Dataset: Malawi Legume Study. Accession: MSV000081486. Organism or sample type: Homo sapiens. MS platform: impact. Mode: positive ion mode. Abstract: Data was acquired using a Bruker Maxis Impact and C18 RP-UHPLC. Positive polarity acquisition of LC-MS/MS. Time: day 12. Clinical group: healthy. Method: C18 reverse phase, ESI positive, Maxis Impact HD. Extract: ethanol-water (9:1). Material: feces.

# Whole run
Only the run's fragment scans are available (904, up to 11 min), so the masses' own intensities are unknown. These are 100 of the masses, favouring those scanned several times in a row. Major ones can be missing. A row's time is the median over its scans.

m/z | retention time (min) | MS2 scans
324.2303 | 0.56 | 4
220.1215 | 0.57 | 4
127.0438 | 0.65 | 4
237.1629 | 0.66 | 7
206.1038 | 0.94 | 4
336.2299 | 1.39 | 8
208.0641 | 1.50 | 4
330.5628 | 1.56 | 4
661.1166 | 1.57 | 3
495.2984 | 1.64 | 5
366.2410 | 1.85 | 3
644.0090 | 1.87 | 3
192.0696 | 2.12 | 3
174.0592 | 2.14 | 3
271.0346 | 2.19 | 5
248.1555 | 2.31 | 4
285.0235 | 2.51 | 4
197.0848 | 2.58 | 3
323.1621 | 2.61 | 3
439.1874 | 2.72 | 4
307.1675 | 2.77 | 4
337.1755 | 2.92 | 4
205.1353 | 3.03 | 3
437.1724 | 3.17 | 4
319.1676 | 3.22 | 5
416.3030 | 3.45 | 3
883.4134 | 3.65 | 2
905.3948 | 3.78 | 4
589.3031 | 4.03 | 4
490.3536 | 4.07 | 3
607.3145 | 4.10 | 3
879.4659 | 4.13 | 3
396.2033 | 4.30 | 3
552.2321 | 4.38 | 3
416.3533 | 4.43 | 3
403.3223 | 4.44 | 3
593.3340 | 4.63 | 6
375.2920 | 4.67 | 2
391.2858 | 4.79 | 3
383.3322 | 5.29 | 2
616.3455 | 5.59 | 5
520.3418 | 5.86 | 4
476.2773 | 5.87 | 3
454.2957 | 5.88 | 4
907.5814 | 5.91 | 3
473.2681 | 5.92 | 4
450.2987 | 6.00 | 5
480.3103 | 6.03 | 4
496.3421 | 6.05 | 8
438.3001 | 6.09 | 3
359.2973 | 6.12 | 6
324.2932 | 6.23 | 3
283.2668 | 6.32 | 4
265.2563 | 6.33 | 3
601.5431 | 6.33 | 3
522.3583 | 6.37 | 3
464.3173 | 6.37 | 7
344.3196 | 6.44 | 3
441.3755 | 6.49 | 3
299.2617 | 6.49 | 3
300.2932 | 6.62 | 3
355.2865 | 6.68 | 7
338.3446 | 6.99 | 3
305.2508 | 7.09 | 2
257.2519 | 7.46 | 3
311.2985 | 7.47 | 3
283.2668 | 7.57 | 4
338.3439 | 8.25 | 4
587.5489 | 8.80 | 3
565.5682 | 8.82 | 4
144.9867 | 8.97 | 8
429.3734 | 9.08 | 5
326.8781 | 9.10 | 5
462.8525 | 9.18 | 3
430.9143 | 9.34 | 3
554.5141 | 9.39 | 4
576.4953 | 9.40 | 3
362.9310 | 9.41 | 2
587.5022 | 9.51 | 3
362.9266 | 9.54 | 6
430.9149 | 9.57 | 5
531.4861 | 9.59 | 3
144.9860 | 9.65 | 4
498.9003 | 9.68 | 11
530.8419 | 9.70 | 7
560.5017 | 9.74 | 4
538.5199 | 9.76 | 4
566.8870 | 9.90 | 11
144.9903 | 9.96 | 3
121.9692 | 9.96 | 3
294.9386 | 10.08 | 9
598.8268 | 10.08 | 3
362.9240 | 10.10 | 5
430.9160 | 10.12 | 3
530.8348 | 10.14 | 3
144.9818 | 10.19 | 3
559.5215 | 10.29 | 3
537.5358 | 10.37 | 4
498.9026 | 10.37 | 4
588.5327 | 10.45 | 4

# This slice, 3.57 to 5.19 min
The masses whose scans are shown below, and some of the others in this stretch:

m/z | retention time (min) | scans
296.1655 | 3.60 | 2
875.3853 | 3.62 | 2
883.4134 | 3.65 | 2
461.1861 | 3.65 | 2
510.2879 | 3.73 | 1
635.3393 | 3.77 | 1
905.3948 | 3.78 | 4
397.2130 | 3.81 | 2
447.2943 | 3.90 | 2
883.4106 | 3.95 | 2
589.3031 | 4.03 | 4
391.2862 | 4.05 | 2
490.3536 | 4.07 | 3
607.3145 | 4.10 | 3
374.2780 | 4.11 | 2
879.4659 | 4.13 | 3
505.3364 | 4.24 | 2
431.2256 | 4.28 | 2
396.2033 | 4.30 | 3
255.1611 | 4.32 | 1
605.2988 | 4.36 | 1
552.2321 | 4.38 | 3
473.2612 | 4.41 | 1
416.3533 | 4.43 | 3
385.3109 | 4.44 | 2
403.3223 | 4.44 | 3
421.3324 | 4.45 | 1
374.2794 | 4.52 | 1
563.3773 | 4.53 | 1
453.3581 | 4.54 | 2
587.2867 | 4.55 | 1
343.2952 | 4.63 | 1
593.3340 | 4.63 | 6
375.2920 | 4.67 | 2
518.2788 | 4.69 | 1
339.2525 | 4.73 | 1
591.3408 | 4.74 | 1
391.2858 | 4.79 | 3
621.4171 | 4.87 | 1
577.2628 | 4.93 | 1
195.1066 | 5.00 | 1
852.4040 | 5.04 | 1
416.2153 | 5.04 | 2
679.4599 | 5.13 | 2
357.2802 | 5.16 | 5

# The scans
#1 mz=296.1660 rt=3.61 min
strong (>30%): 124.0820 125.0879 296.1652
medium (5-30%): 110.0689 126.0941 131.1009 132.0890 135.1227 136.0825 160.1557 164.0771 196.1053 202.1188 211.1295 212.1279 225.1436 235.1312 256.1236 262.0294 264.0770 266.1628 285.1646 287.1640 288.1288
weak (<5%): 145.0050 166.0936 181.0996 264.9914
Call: Ion formula probably C19H22NO2+. A better scan would help confirm this. Some main peaks are unassigned, so the spectrum may be mixed.

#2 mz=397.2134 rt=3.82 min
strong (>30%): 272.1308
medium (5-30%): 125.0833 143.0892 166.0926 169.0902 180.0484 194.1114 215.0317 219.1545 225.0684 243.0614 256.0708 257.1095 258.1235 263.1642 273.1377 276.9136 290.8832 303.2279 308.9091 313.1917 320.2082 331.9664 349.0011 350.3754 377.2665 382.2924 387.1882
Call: Ion formula probably C23H29N2O4+.

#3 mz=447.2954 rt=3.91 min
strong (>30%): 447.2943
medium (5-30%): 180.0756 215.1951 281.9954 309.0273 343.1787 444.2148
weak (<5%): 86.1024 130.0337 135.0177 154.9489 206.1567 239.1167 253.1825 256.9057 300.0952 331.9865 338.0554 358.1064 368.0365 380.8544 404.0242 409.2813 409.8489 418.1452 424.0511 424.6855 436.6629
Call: Ion formula probably C21H44NaO8+. This ion alone may not settle the call.

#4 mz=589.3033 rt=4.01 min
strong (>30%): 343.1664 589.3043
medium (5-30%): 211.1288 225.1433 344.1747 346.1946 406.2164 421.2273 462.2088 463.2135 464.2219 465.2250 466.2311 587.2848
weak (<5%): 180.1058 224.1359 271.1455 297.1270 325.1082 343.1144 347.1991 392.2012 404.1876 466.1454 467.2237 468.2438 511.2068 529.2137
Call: Ion C33H41N4O6+, likely [M+H]+ of C33H40N4O6; structure open. Estimated probability 0.83. Likely class: Tetrapyrroles and derivatives.
Peaks: 211.1288 = C7H19N2O5+ | 225.1433 = C8H21N2O5+ | 297.1270 = C22H17O+ | 343.1664 = C19H23N2O4+ | 344.1747 = C22H22N3O+ | 392.2012 = C28H26NO+ | 406.2164 = C29H28NO+ | 421.2273 = C29H29N2O+ | 462.2088 = C31H28NO3+ | 463.2135 = C28H31O6+ | 465.2250 = C28H33O6+ | 466.2311 = C26H32N3O5+ | 467.2237 = C31H31O4+ | 589.3043 = precursor
Chance of each structure for C33H40N4O6 [M+H]+: C=CC1=C(C)C(CC2=NC(=Cc3[nH]c(CC4NC(=O)C(C)=C4CC)c(C)c3CCC(=O)O)C(CCC(=O)O)=C2C)NC1=O: 43% | C=CC1=C(C)C(=O)NC1CC1=NC(=Cc2[nH]c(CC3NC(=O)C(CC)=C3C)c(C)c2CCC(=O)O)C(CCC(=O)O)=C1C: 7% | not listed: 50%

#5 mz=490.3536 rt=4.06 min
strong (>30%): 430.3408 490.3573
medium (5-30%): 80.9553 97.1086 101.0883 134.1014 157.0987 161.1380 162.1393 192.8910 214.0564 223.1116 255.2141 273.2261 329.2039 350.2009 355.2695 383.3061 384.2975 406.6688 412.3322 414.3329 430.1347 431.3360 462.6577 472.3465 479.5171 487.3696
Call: Ion formula probably C29H48NO5+.

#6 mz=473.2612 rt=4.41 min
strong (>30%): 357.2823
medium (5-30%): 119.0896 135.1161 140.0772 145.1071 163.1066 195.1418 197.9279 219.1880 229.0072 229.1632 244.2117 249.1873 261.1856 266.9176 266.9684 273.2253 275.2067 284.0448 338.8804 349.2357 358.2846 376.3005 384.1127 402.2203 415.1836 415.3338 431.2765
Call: Ion C24H41O7S+, likely [M+H]+ of C24H40O7S; structure open. A better scan would help confirm this. Estimated probability 0.82.
Peaks: 119.0896 = C6H15S+ | 135.1161 = C10H15+ | 229.1632 = C13H25OS+ | 249.1873 = C13H29O2S+ | 261.1856 = C17H25O2+ | 273.2253 = C16H33OS+ | 349.2357 = C21H33O4+ | 357.2823 = C21H41O2S+

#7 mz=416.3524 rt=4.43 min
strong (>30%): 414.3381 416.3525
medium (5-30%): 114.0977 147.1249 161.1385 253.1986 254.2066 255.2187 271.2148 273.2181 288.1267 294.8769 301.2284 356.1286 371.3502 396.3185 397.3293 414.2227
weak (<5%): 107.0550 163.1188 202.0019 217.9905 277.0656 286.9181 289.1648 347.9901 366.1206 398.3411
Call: Ion formula probably C27H46NO2+.

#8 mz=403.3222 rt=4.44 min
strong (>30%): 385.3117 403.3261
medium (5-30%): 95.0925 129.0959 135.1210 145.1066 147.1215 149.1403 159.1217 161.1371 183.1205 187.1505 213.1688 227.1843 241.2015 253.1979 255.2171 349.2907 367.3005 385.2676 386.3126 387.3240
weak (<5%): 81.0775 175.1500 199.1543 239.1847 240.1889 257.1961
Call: Ion formula C26H43O3+; adduct and structure open. A better scan would help confirm this. Estimated probability 0.95.
Peaks: 349.2907 = C26H37+ (3 H2O lost) | 367.3005 = C26H39O+ (2 H2O lost) | 385.3117 = C26H41O2+ (H2O lost)
Chance of each structure for C26H42O3 [M+H]+: CC(=O)C12CCCCC1CC1C3CC(C)C4(O)CC(O)CCC4(C)C3CCC12C: 19% | CC(CCCC(C)(C)O)C1CCC2C(C=CC3=CC(O)CC(O)C3)=CCCC21C: 17% | CC(CCCC(C)(C)O)C1CCC2C(=CC=C3CC(O)CCC3=O)CCCC21C: 8% | not listed: 56%

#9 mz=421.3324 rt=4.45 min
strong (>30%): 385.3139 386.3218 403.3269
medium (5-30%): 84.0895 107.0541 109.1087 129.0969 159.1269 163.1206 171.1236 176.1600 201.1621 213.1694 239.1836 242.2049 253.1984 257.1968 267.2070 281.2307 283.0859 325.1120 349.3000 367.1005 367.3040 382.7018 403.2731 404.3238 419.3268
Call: Ion formula probably C26H45O4+.

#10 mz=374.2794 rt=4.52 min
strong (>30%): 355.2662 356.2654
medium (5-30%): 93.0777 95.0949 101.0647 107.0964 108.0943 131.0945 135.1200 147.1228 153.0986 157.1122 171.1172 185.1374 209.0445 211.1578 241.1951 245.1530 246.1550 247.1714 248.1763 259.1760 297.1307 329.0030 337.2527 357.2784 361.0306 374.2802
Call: By mass alone: 171.1172 C13H15+, 147.1228 C5H15N4O+.

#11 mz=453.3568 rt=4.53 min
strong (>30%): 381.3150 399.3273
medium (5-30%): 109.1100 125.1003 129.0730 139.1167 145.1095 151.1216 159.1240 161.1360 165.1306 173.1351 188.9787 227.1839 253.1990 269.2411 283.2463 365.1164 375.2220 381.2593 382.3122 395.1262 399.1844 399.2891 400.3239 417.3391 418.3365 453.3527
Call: Ion formula probably C27H49O5+. Estimated probability 0.89. Likely class: Steroids and steroid derivatives.
Peaks: 381.3150 = C27H41O+ | 399.3273 = C27H43O2+ (3 H2O lost) | 417.3391 = C27H45O3+ (2 H2O lost) | 453.3527 = precursor
Chance of each structure for C27H48O5 [M+H]+: 5alpha-cholestan-3beta,6alpha,8beta,15alpha,24S-triol, CC(C)C(O)CCC(C)C1CC(O)C2C1(C)CCC1C3(C)CCC(O)CC3C(O)CC12O: 14% | CC(CCCC(CO)CO)C1CCC2C3C(O)CC4CC(O)CCC4(C)C3C(O)CC12C: 12% | CC(CO)CCCC(C)C1CC(O)C2C3CC(O)C4(O)CC(O)CCC4(C)C3CCC12C: 4% | CC(C)C(O)CCC(C)C1CC(O)C2C3CC(O)C4C(O)C(O)CCC4(C)C3CCC12C: 3% | not listed: 67%

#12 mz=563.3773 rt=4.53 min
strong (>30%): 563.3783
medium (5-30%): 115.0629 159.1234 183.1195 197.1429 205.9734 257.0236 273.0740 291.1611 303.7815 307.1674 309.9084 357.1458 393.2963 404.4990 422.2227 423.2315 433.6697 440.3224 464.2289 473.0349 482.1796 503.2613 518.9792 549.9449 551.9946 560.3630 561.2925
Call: Ion formula C27H56NaO10+; adduct and structure open. This ion alone may not settle the call.

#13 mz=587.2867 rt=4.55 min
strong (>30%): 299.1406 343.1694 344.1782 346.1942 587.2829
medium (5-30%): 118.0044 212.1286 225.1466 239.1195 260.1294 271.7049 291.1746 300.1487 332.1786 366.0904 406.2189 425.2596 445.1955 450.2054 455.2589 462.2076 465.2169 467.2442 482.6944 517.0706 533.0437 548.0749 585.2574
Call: Ion formula probably C33H39N4O6+. A better scan would help confirm this. Estimated probability 0.73.
Peaks: 212.1286 = C11H18NO3+ | 239.1195 = C15H15N2O+ | 260.1294 = C15H18NO3+ | 291.1746 = C21H23O+ | 299.1406 = C17H19N2O3+ | 300.1487 = C20H18N3+ | 332.1786 = C21H22N3O+ | 343.1694 = C24H23O2+ | 344.1782 = C22H22N3O+ | 346.1942 = C22H24N3O+ | 406.2189 = C29H28NO+ | 425.2596 = C29H33N2O+ | 455.2589 = C31H35O3+ | 462.2076 = C31H28NO3+ | 587.2829 = precursor

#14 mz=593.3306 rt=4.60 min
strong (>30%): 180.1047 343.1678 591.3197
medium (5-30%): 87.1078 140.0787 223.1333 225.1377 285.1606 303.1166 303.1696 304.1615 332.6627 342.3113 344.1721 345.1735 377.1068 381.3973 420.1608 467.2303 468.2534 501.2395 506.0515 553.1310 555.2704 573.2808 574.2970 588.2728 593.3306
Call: Ion formula C33H45N4O6+; adduct and structure open. A better scan would help confirm this.

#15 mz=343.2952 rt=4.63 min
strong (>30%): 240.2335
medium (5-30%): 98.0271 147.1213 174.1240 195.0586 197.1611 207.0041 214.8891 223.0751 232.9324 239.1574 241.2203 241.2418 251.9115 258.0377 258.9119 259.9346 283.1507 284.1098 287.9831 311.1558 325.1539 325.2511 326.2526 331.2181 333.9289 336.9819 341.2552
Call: Ion formula probably C19H39N2O3+. Estimated probability 0.89. Likely class: Carboxylic acids and derivatives.
Peaks: 240.2335 = C15H30NO+

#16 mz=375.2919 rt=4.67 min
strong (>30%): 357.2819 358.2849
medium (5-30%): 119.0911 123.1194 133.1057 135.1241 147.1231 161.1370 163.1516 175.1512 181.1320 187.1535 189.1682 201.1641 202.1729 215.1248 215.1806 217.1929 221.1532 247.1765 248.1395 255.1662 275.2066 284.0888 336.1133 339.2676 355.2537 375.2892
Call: Ion formula probably C24H39O3+. Estimated probability 0.86. Likely class: Steroids and steroid derivatives.
Peaks: 201.1641 = C15H21+ | 215.1806 = C16H23+ | 221.1532 = C14H21O2+ | 339.2676 = C24H35O+ (2 H2O lost) | 357.2819 = C24H37O2+ (H2O lost) | 375.2892 = precursor

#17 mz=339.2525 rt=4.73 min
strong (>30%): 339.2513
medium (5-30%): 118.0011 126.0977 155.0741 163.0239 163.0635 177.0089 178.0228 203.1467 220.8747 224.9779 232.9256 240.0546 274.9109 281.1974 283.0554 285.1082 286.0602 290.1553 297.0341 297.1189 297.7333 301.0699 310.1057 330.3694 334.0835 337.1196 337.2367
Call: Ion formula probably C18H36NaO4+. A better scan would help confirm this.

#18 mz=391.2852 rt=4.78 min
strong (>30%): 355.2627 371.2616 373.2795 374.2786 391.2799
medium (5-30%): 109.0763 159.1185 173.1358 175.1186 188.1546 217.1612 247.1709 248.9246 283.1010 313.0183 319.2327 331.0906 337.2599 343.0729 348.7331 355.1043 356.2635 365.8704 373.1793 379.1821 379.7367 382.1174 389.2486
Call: Ion C24H39O4+, likely [M+H]+ of C24H38O4; structure open.

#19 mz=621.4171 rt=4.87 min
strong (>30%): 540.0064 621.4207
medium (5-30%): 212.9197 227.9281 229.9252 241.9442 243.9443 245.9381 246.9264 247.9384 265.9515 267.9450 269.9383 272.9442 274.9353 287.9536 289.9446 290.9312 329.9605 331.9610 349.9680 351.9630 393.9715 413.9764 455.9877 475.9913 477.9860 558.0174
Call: Ion formula C30H62NaO11+; adduct and structure open. This ion alone may not settle the call. Some main peaks are unassigned, so the spectrum may be mixed.

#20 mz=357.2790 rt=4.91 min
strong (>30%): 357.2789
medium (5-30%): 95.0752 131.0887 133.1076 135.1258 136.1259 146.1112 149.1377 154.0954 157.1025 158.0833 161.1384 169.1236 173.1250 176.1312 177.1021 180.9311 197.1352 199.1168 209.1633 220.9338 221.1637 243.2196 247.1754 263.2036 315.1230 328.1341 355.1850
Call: Ion formula probably C24H37O2+. A better scan would help confirm this.

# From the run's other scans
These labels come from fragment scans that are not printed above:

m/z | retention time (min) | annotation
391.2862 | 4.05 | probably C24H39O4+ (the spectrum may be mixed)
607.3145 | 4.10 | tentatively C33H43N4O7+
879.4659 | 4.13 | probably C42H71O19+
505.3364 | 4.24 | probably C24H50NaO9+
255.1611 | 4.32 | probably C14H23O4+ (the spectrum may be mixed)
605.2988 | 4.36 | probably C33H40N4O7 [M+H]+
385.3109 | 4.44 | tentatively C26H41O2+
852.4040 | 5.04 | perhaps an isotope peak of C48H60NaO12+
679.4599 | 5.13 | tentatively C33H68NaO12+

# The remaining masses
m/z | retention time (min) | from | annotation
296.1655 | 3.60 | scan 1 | tentatively C19H22NO2+ (the spectrum may be mixed)
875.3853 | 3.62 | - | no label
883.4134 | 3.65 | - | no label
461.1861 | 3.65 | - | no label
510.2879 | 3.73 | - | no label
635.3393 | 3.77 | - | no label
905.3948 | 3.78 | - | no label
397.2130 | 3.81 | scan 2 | tentatively C23H29N2O4+
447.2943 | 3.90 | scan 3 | tentatively C21H44NaO8+
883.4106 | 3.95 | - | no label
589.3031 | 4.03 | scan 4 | probably C33H40N4O6 [M+H]+
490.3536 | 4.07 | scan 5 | tentatively C29H48NO5+
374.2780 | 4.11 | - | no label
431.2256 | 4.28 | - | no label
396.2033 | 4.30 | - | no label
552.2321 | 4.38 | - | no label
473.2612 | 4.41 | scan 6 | probably C24H40O7S [M+H]+
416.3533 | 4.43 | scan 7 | tentatively C27H46NO2+
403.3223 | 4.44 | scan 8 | probably C26H43O3+
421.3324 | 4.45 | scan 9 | tentatively C26H45O4+
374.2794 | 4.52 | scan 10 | no label
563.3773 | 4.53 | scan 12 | probably C27H56NaO10+
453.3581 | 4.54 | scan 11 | tentatively C27H49O5+
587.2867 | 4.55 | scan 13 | tentatively C33H39N4O6+
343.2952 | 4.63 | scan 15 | tentatively C19H39N2O3+
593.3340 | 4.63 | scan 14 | probably C33H45N4O6+
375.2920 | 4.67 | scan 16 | tentatively C24H39O3+
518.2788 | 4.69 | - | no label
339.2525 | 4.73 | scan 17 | tentatively C18H36NaO4+
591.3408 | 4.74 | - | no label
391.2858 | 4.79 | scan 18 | probably C24H38O4 [M+H]+
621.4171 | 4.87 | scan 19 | probably C30H62NaO11+ (the spectrum may be mixed)
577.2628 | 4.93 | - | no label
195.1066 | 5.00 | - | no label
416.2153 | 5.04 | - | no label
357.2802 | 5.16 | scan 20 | tentatively C24H37O2+